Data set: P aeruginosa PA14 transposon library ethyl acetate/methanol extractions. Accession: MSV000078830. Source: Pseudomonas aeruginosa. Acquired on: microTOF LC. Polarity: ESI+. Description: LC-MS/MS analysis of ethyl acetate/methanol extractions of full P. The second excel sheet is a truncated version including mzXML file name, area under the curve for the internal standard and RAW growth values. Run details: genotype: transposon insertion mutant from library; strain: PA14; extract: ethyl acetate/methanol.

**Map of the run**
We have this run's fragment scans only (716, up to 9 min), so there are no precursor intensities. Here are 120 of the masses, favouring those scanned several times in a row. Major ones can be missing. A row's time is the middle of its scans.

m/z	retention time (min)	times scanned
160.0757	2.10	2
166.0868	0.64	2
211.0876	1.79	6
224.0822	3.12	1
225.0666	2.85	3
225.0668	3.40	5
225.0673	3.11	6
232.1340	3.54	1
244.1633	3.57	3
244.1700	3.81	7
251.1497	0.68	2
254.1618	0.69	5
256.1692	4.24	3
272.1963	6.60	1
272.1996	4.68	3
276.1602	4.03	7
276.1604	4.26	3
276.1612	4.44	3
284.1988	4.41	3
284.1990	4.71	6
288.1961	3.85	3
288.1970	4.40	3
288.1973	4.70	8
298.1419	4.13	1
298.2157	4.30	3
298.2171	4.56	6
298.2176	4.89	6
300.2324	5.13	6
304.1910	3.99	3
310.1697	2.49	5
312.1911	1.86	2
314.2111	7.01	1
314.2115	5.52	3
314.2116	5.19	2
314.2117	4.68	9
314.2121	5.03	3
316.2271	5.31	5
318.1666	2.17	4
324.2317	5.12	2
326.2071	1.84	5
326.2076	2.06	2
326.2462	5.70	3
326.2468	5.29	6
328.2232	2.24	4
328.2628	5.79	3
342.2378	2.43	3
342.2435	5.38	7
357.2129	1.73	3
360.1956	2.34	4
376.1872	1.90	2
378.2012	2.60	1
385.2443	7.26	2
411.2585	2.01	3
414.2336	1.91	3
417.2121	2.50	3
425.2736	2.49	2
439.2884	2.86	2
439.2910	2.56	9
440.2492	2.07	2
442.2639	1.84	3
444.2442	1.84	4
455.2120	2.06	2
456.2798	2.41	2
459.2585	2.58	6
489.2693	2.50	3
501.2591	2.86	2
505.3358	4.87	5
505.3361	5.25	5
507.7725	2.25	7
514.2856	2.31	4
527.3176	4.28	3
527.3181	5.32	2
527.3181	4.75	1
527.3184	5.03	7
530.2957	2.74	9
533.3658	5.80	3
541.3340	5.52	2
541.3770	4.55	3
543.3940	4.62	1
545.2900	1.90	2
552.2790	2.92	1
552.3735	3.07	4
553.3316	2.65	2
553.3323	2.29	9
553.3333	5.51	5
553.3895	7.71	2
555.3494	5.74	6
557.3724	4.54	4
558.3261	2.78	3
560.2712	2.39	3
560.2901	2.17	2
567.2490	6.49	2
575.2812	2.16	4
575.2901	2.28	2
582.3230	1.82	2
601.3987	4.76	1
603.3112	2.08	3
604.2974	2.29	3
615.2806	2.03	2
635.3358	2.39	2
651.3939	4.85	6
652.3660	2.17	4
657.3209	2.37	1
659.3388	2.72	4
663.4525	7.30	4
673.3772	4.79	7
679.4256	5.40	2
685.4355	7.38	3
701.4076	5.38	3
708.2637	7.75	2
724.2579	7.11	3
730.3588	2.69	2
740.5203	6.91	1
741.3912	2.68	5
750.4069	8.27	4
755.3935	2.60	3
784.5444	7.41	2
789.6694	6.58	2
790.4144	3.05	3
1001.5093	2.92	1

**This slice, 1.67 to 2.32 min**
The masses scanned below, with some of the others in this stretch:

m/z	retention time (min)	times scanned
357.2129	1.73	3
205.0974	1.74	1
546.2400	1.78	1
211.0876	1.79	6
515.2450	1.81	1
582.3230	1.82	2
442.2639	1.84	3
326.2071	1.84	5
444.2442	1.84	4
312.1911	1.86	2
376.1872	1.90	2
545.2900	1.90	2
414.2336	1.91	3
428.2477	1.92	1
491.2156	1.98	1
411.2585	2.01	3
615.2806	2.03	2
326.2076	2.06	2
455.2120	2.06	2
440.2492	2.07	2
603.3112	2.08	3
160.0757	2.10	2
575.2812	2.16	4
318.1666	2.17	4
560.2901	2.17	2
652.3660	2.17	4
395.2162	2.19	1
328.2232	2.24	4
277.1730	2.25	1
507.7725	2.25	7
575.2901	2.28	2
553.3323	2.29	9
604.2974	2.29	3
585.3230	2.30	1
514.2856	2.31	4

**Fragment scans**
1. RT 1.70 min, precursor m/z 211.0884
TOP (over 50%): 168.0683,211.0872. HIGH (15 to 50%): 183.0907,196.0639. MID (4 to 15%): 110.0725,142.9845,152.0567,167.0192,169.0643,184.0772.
[M+H]+ of C13H10N2O; best candidate, uncertain: Pyocyanin, C[n+]1c2ccccc2nc2c([O-])cccc21. (p = 0.58).
Ranked candidates: Pyocyanin, C[n+]1c2ccccc2nc2c([O-])cccc21 as [M+H]+ (58%); C[n+]1c2ccccc2nc2cc(O)ccc21 as [M]+ (8%); other (34%)
Peak formulas, by exact mass: 169.0643 C12H9O+; 183.0907 C12H11N2+; 184.0772 C12H10NO+; 211.0872 C13H11N2O+ (precursor)

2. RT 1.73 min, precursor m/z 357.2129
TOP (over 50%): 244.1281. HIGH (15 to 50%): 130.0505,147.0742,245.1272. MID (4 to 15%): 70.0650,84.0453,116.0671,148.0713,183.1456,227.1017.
Tentatively Ile-Pro-Gln, CCC(C)C(N)C(=O)N1CCCC1C(=O)NC(CCC(N)=O)C(=O)O or a related isomer (C16H28N4O5, [M+H]+). (p = 0.52).
Ranked candidates for C16H28N4O5 [M+H]+: Ile-Pro-Gln, CCC(C)C(N)C(=O)N1CCCC1C(=O)NC(CCC(N)=O)C(=O)O (38%); Leu-Pro-Gln, CC(C)CC(N)C(=O)N1CCCC1C(=O)NC(CCC(N)=O)C(=O)O (20%); other (42%)
Peak formulas, by exact mass: 70.0650 C4H8N+; 84.0453 C4H6NO+; 130.0505 C5H8NO3+; 148.0713 C4H10N3O3+; 227.1017 C10H15N2O4+; 244.1281 C10H18N3O4+

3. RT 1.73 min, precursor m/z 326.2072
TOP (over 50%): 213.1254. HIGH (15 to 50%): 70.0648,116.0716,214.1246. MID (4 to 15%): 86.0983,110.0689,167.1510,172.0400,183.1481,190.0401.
Tentatively Ile-Pro-Pro, CCC(C)C(N)C(=O)N1CCCC1C(=O)N1CCCC1C(=O)O or a related isomer (C16H27N3O4, [M+H]+). (p = 0.52).
Ranked candidates for C16H27N3O4 [M+H]+: Ile-Pro-Pro, CCC(C)C(N)C(=O)N1CCCC1C(=O)N1CCCC1C(=O)O (34%); Leu-Pro-Pro, CC(C)CC(N)C(=O)N1CCCC1C(=O)N1CCCC1C(=O)O (30%); other (36%)
Peak formulas, by exact mass: 70.0648 C4H8N+; 86.0983 C5H12N+; 116.0716 C5H10NO2+; 172.0400 C10H6NO2+; 183.1481 C10H19N2O+; 214.1246 C14H16NO+

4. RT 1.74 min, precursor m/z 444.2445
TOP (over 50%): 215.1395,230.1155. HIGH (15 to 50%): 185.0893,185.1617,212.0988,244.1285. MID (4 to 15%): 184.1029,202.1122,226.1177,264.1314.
Ion C19H34N5O7+, likely [M+H]+ of C19H33N5O7; structure open. This scan alone may not settle the call. (p = 0.81).
Ranked candidates for C19H33N5O7 [M+H]+: CC(C)C(NC(=O)C1CCCN1C(=O)C(NC(=O)C(N)CCC(N)=O)C(C)O)C(=O)O (in silico) (11%); other (89%)
Peak formulas, by exact mass: 215.1395 C10H19N2O3+; 226.1177 C10H16N3O3+; 244.1285 C10H18N3O4+

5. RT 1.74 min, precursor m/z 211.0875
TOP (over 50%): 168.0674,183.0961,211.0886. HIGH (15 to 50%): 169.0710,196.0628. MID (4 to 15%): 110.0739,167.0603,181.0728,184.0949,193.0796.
[M+H]+ of C13H10N2O; best candidate, uncertain: Pyocyanin, C[n+]1c2ccccc2nc2c([O-])cccc21. This scan alone may not settle the call. (p = 0.67).
Ranked candidates: Pyocyanin, C[n+]1c2ccccc2nc2c([O-])cccc21 as [M+H]+ (67%); C[n+]1c2ccccc2nc2cc(O)ccc21 as [M]+ (7%); other (26%)
Peak formulas, by exact mass: 167.0603 C11H7N2+; 211.0886 C13H11N2O+ (precursor)

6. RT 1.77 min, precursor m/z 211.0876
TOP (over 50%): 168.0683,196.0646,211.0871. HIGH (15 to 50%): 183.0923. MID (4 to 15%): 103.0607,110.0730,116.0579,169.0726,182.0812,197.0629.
[M+H]+ of C13H10N2O, probably Pyocyanin, C[n+]1c2ccccc2nc2c([O-])cccc21. (p = 0.88). Class: Diazanaphthalenes.
Ranked candidates for C13H10N2O [M+H]+: Pyocyanin, C[n+]1c2ccccc2nc2c([O-])cccc21 (88%); other (12%)
Peak formulas, by exact mass: 183.0923 C12H11N2+; 211.0871 C13H11N2O+ (precursor)

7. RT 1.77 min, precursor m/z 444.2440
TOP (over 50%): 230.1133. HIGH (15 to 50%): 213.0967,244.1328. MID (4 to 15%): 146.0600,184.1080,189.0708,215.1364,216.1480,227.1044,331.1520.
Ion C19H34N5O7+, likely [M+H]+ of C19H33N5O7; structure open. This scan alone may not settle the call. (p = 0.84).
Ranked candidates for C19H33N5O7 [M+H]+: CC(C)C(NC(=O)C1CCCN1C(=O)C(NC(=O)C(N)CCC(N)=O)C(C)O)C(=O)O (in silico) (11%); other (89%)
Peak formulas, by exact mass: 146.0600 C9H8NO+; 184.1080 C8H14N3O2+; 189.0708 C15H9+; 230.1133 C9H16N3O4+; 244.1328 C15H18NO2+; 331.1520 C14H23N2O7+

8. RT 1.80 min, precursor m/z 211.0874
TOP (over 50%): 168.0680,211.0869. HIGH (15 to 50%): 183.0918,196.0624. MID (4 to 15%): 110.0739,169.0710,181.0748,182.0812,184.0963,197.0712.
[M+H]+ of C13H10N2O, probably Pyocyanin, C[n+]1c2ccccc2nc2c([O-])cccc21. (p = 0.89). Class: Diazanaphthalenes.
Ranked candidates for C13H10N2O [M+H]+: Pyocyanin, C[n+]1c2ccccc2nc2c([O-])cccc21 (89%); other (11%)
Peak formulas, by exact mass: 181.0748 C12H9N2+; 183.0918 C12H11N2+; 197.0712 C12H9N2O+; 211.0869 C13H11N2O+ (precursor)

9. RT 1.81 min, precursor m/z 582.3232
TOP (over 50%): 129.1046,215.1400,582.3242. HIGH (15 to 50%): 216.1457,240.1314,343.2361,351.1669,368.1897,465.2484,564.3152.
Ion C26H44N7O8+, likely [M+H]+ of C26H43N7O8; structure open. This scan alone may not settle the call. (p = 0.88).
Ranked candidates for C26H43N7O8 [M+H]+: CC(C)C(NC(=O)C1CCCN1C(=O)C(CCCCN)NC(=O)C(CCC(N)=O)NC(=O)C1CCC(=O)N1)C(=O)O (in silico) (14%); other (86%)
Peak formulas, by exact mass: 215.1400 C10H19N2O3+; 351.1669 C16H23N4O5+; 564.3152 C26H42N7O7+; 582.3242 C26H44N7O8+ (precursor)

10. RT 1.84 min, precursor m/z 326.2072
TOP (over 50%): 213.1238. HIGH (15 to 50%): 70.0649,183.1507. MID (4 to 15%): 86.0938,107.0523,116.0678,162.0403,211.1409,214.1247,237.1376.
Tentatively Ile-Pro-Pro, CCC(C)C(N)C(=O)N1CCCC1C(=O)N1CCCC1C(=O)O or a related isomer (C16H27N3O4, [M+H]+). (p = 0.51). Class: Polypeptides.
Ranked candidates for C16H27N3O4 [M+H]+: Ile-Pro-Pro, CCC(C)C(N)C(=O)N1CCCC1C(=O)N1CCCC1C(=O)O (34%); Leu-Pro-Pro, CC(C)CC(N)C(=O)N1CCCC1C(=O)N1CCCC1C(=O)O (30%); other (36%)
Peak formulas, by exact mass: 70.0649 C4H8N+; 183.1507 C10H19N2O+; 213.1238 C10H17N2O3+; 237.1376 C16H17N2+

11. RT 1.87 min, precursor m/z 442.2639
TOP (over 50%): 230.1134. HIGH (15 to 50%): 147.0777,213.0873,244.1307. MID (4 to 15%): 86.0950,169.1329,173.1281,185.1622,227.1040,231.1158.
Ion C20H36N5O6+, likely [M+H]+ of C20H35N5O6; structure open. (p = 0.77).
Ranked candidates for C20H35N5O6 [M+H]+: CCC(C)C(N)C(=O)NC(C(=O)N1CCCC1C(=O)NC(CC(N)=O)C(=O)O)C(C)C (in silico) (10%); CC(C)CC(N)C(=O)NC(C(=O)N1CCCC1C(=O)NC(CC(N)=O)C(=O)O)C(C)C (in silico) (5%); other (85%)
Peak formulas, by exact mass: 86.0950 C5H12N+; 147.0777 C5H11N2O3+; 169.1329 C9H17N2O+; 173.1281 C8H17N2O2+; 213.0873 C9H13N2O4+; 230.1134 C9H16N3O4+; 244.1307 C10H18N3O4+

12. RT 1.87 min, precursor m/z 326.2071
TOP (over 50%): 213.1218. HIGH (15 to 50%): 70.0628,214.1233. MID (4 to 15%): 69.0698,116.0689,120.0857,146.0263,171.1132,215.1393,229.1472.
Best ion formula, uncertain: C16H28N3O4+. (p = 0.56).
Ranked candidates for C16H27N3O4 [M+H]+: Ile-Pro-Pro, CCC(C)C(N)C(=O)N1CCCC1C(=O)N1CCCC1C(=O)O (39%); Leu-Pro-Pro, CC(C)CC(N)C(=O)N1CCCC1C(=O)N1CCCC1C(=O)O (11%); other (50%)
Peak formulas, by exact mass: 69.0698 C5H9+; 116.0689 C5H10NO2+; 171.1132 C8H15N2O2+; 213.1218 C10H17N2O3+; 215.1393 C10H19N2O3+

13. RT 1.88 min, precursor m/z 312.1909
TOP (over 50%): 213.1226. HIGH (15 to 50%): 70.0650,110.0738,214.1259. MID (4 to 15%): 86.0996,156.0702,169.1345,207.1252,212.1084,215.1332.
Likely Val-pro-pro, CC(C)C(N)C(=O)N1CCCC1C(=O)N1CCCC1C(=O)O or a close isomer (C15H25N3O4, [M+H]+). (p = 0.79).
Peak formulas, by exact mass: 70.0650 C4H8N+; 169.1345 C9H17N2O+; 212.1084 C14H14NO+; 213.1226 C10H17N2O3+

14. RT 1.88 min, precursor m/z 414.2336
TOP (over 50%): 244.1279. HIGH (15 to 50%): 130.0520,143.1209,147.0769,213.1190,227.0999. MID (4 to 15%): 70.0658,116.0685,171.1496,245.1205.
Ion C18H32N5O6+, likely [M+H]+ of C18H31N5O6; structure open. This scan alone may not settle the call. (p = 0.75).
Peak formulas, by exact mass: 70.0658 C4H8N+; 147.0769 C5H11N2O3+; 171.1496 C9H19N2O+; 213.1190 C5H17N4O5+

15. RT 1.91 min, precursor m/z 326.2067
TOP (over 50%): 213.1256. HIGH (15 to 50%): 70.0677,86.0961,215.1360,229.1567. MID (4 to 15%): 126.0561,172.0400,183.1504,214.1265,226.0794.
Ion C16H28N3O4+, likely [M+H]+ of C16H27N3O4; structure open. (p = 0.86).
Ranked candidates for C16H27N3O4 [M+H]+: Ile-Pro-Pro, CCC(C)C(N)C(=O)N1CCCC1C(=O)N1CCCC1C(=O)O (35%); Leu-Pro-Pro, CC(C)CC(N)C(=O)N1CCCC1C(=O)N1CCCC1C(=O)O (33%); other (32%)
Peak formulas, by exact mass: 86.0961 C5H12N+; 126.0561 C6H8NO2+; 172.0400 C10H6NO2+; 183.1504 C10H19N2O+

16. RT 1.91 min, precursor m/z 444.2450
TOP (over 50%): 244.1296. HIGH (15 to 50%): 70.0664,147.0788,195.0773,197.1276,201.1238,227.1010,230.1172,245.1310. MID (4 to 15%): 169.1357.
Best ion formula, uncertain: C19H34N5O7+. This scan alone may not settle the call. (p = 0.75).
Peak formulas, by exact mass: 70.0664 C4H8N+; 195.0773 C9H11N2O3+; 197.1276 C10H17N2O2+; 201.1238 C9H17N2O3+; 230.1172 C14H16NO2+; 244.1296 C10H18N3O4+

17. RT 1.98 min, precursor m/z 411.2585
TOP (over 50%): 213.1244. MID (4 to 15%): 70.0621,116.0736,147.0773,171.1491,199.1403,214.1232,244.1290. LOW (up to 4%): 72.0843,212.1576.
Tentatively CC(C)C(N)C(=O)NC(C(=O)N1CCCC1C(=O)N1CCCC1C(=O)O)C(C)C or a related isomer (C20H34N4O5, [M+H]+). (p = 0.67). Class: Polypeptides.
Peak formulas, by exact mass: 147.0773 C5H11N2O3+; 171.1491 C9H19N2O+; 213.1244 C10H17N2O3+; 214.1232 C14H16NO+; 244.1290 C10H18N3O4+

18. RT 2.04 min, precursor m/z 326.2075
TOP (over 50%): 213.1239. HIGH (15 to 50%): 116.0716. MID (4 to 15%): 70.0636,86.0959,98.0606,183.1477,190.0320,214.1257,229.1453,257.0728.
Tentatively Ile-Pro-Pro, CCC(C)C(N)C(=O)N1CCCC1C(=O)N1CCCC1C(=O)O or a related isomer (C16H27N3O4, [M+H]+). (p = 0.51). Class: Polypeptides.
Ranked candidates for C16H27N3O4 [M+H]+: Ile-Pro-Pro, CCC(C)C(N)C(=O)N1CCCC1C(=O)N1CCCC1C(=O)O (34%); Leu-Pro-Pro, CC(C)CC(N)C(=O)N1CCCC1C(=O)N1CCCC1C(=O)O (30%); other (36%)
Peak formulas, by exact mass: 70.0636 C4H8N+; 86.0959 C5H12N+; 98.0606 C5H8NO+; 116.0716 C5H10NO2+; 183.1477 C10H19N2O+; 213.1239 C10H17N2O3+; 229.1453 C12H21O4+

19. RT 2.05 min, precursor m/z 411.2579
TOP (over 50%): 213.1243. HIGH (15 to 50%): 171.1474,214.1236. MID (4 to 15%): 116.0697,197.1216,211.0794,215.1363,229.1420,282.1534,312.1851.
Best ion formula, uncertain: C20H35N4O5+. (p = 0.56).
Ranked candidates for C20H34N4O5 [M+H]+: CC(C)C(N)C(=O)NC(C(=O)N1CCCC1C(=O)N1CCCC1C(=O)O)C(C)C (39%); other (61%)
Peak formulas, by exact mass: 116.0697 C5H10NO2+; 171.1474 C9H19N2O+; 213.1243 C10H17N2O3+; 214.1236 C14H16NO+; 229.1420 C12H21O4+

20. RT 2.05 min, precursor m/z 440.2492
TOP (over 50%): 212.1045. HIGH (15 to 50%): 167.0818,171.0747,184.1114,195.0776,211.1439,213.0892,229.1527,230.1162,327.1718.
Ion C20H34N5O6+, likely [M+H]+ of C20H33N5O6; structure open. This scan alone may not settle the call. (p = 0.80).
Peak formulas, by exact mass: 167.0818 C8H11N2O2+; 184.1114 C13H14N+; 195.0776 C9H11N2O3+; 211.1439 C11H19N2O2+; 229.1527 C11H21N2O3+; 230.1162 C14H16NO2+; 327.1718 C19H23N2O3+

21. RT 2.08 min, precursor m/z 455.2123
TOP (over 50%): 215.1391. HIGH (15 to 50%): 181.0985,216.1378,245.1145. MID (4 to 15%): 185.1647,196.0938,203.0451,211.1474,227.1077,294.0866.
Ion C20H31N4O8+, likely [M+H]+ of C20H30N4O8; structure open. This scan alone may not settle the call. (p = 0.84).
Ranked candidates for C20H30N4O8 [M+H]+: CC(C)C(NC(=O)C1CCCN1C(=O)C(CCC(=O)O)NC(=O)C1CCC(=O)N1)C(=O)O (in silico) (13%); other (87%)
Peak formulas, by exact mass: 181.0985 C9H13N2O2+; 185.1647 C10H21N2O+; 196.0938 C5H14N3O5+; 203.0451 C10H7N2O3+; 211.1474 C16H19+; 215.1391 C10H19N2O3+; 216.1378 C14H18NO+; 227.1077 C15H15O2+

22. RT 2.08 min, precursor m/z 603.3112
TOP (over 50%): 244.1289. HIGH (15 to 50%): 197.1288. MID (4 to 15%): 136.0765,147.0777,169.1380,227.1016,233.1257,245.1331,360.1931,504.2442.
Tentatively CC(C)C(N)C(=O)N1CCCC1C(=O)NC(Cc1ccc(O)cc1)C(=O)N1CCCC1C(=O)NC(CCC(N)=O)C(=O)O or a related isomer (C29H42N6O8, [M+H]+). This scan alone may not settle the call. (p = 0.53).
Peak formulas, by exact mass: 136.0765 C8H10NO+; 147.0777 C5H11N2O3+; 197.1288 C10H17N2O2+; 244.1289 C10H18N3O4+; 504.2442 C24H34N5O7+

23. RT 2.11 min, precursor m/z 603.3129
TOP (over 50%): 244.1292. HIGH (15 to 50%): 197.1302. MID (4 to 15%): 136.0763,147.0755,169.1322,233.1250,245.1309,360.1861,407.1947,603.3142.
Likely CC(C)C(N)C(=O)N1CCCC1C(=O)NC(Cc1ccc(O)cc1)C(=O)N1CCCC1C(=O)NC(CCC(N)=O)C(=O)O or a close isomer (C29H42N6O8, [M+H]+). (p = 0.77).
Peak formulas, by exact mass: 136.0763 C8H10NO+; 147.0755 C5H11N2O3+; 233.1250 C8H17N4O4+; 244.1292 C10H18N3O4+; 360.1861 C14H26N5O6+; 603.3142 C29H43N6O8+ (precursor)

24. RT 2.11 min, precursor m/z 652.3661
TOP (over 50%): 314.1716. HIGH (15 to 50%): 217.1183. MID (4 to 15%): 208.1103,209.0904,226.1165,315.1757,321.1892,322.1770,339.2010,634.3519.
Ion C30H50N7O9+, likely [M+H]+ of C30H49N7O9; structure open. (p = 0.90). Class: Polypeptides.
Ranked candidates for C30H49N7O9 [M+H]+: CC(C)CC(NC(=O)C1CCCN1C(=O)C(N)CCC(N)=O)C(=O)N1CCCC1C(=O)N1CCCC1C(=O)NC(C(=O)O)C(C)O (in silico) (13%); other (87%)
Peak formulas, by exact mass: 634.3519 C30H48N7O8+

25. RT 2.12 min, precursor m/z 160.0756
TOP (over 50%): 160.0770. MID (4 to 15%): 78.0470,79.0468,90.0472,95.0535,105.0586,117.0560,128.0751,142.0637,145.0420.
Ion C10H10NO+, likely [M+H]+ of C10H9NO; structure open. (p = 0.86).
Ranked candidates for C10H9NO [M+H]+: 6-methoxyquinoline, COc1ccc2ncccc2c1 (46%); 4-ethenyl-2H-3,1-benzoxazine, C=CC1=c2ccccc2=NCO1 (6%); other (48%)
Peak formulas, by exact mass: 142.0637 C10H8N+; 160.0770 C10H10NO+ (precursor)

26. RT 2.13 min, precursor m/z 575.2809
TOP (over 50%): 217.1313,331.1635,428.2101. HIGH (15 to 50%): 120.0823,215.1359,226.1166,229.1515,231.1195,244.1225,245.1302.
Best ion formula, uncertain: C27H39N6O8+. This scan alone may not settle the call. (p = 0.70).
Ranked candidates for C27H38N6O8 [M+H]+: NC(=O)CCC(NC(=O)C1CCCN1C(=O)C1CCCN1C(=O)C(N)Cc1ccccc1)C(=O)NC(CO)C(=O)O (24%); other (76%)
Peak formulas, by exact mass: 120.0823 C8H10N+; 244.1225 C5H18N5O6+

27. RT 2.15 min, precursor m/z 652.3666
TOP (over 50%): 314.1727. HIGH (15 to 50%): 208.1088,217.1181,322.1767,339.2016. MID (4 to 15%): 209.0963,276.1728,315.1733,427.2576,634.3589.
Ion C30H50N7O9+, likely [M+H]+ of C30H49N7O9; structure open. (p = 0.90). Class: Polypeptides.
Ranked candidates for C30H49N7O9 [M+H]+: CC(C)CC(NC(=O)C1CCCN1C(=O)C(N)CCC(N)=O)C(=O)N1CCCC1C(=O)N1CCCC1C(=O)NC(C(=O)O)C(C)O (in silico) (13%); other (87%)
Peak formulas, by exact mass: 208.1088 C10H14N3O2+; 209.0963 C15H13O+; 634.3589 C30H48N7O8+

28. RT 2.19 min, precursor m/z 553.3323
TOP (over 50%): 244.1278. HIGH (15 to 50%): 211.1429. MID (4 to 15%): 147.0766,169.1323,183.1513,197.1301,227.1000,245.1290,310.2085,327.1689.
Tentatively CC(C)CC(N)C(=O)N1CCCC1C(=O)NC(C(=O)N1CCCC1C(=O)NC(CCC(N)=O)C(=O)O)C(C)C or a related isomer (C26H44N6O7, [M+H]+). (p = 0.51).
Peak formulas, by exact mass: 147.0766 C5H11N2O3+; 183.1513 C10H19N2O+; 211.1429 C11H19N2O2+; 310.2085 C11H28N5O5+; 327.1689 C14H23N4O5+

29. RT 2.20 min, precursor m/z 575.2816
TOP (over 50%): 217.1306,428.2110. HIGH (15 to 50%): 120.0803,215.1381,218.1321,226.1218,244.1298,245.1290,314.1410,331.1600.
Tentatively NC(=O)CCC(NC(=O)C1CCCN1C(=O)C1CCCN1C(=O)C(N)Cc1ccccc1)C(=O)NC(CO)C(=O)O or a related isomer (C27H38N6O8, [M+H]+). (p = 0.66). Class: Polypeptides. This scan alone may not settle the call.
Peak formulas, by exact mass: 120.0803 C8H10N+; 215.1381 C10H19N2O3+; 217.1306 C8H17N4O3+; 226.1218 C15H16NO+; 244.1298 C10H18N3O4+; 245.1290 C14H17N2O2+

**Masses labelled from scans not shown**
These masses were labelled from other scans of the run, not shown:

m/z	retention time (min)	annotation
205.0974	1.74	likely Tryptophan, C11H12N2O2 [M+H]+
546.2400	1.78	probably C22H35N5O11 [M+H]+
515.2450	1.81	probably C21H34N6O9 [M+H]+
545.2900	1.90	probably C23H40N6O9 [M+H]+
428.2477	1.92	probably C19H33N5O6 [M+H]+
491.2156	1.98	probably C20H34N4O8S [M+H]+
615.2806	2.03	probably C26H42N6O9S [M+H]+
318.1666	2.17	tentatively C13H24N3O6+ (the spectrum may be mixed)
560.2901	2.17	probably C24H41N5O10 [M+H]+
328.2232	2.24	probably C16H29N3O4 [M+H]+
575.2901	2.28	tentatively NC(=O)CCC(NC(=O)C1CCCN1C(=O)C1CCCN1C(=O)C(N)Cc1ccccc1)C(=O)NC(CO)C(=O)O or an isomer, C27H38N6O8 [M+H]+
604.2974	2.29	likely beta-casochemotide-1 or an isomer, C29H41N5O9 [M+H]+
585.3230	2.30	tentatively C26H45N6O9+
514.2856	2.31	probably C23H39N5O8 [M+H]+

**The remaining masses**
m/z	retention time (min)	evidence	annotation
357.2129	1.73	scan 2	tentatively Ile-Pro-Gln or an isomer, C16H28N4O5 [M+H]+
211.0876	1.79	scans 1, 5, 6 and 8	likely Pyocyanin, C13H10N2O [M+H]+
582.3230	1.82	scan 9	probably C26H43N7O8 [M+H]+
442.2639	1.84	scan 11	probably C20H35N5O6 [M+H]+
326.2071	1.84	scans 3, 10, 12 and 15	tentatively Ile-Pro-Pro or an isomer, C16H27N3O4 [M+H]+
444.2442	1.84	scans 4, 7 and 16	probably C19H33N5O7 [M+H]+
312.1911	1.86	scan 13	likely Val-pro-pro or an isomer, C15H25N3O4 [M+H]+
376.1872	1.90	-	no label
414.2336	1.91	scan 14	probably C18H31N5O6 [M+H]+
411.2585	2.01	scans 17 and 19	tentatively CC(C)C(N)C(=O)NC(C(=O)N1CCCC1C(=O)N1CCCC1C(=O)O)C(C)C or an isomer, C20H34N4O5 [M+H]+
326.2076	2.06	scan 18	tentatively Ile-Pro-Pro or an isomer, C16H27N3O4 [M+H]+
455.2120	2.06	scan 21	probably C20H30N4O8 [M+H]+
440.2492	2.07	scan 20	probably C20H33N5O6 [M+H]+
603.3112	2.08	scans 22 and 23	likely CC(C)C(N)C(=O)N1CCCC1C(=O)NC(Cc1ccc(O)cc1)C(=O)N1CCCC1C(=O)NC(CCC(N)=O)C(=O)O or an isomer, C29H42N6O8 [M+H]+
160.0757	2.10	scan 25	probably C10H9NO [M+H]+
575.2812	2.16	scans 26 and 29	tentatively NC(=O)CCC(NC(=O)C1CCCN1C(=O)C1CCCN1C(=O)C(N)Cc1ccccc1)C(=O)NC(CO)C(=O)O or an isomer, C27H38N6O8 [M+H]+
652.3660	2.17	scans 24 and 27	probably C30H49N7O9 [M+H]+
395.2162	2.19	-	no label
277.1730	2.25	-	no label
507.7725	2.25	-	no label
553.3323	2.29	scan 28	tentatively CC(C)CC(N)C(=O)N1CCCC1C(=O)NC(C(=O)N1CCCC1C(=O)NC(CCC(N)=O)C(=O)O)C(C)C or an isomer, C26H44N6O7 [M+H]+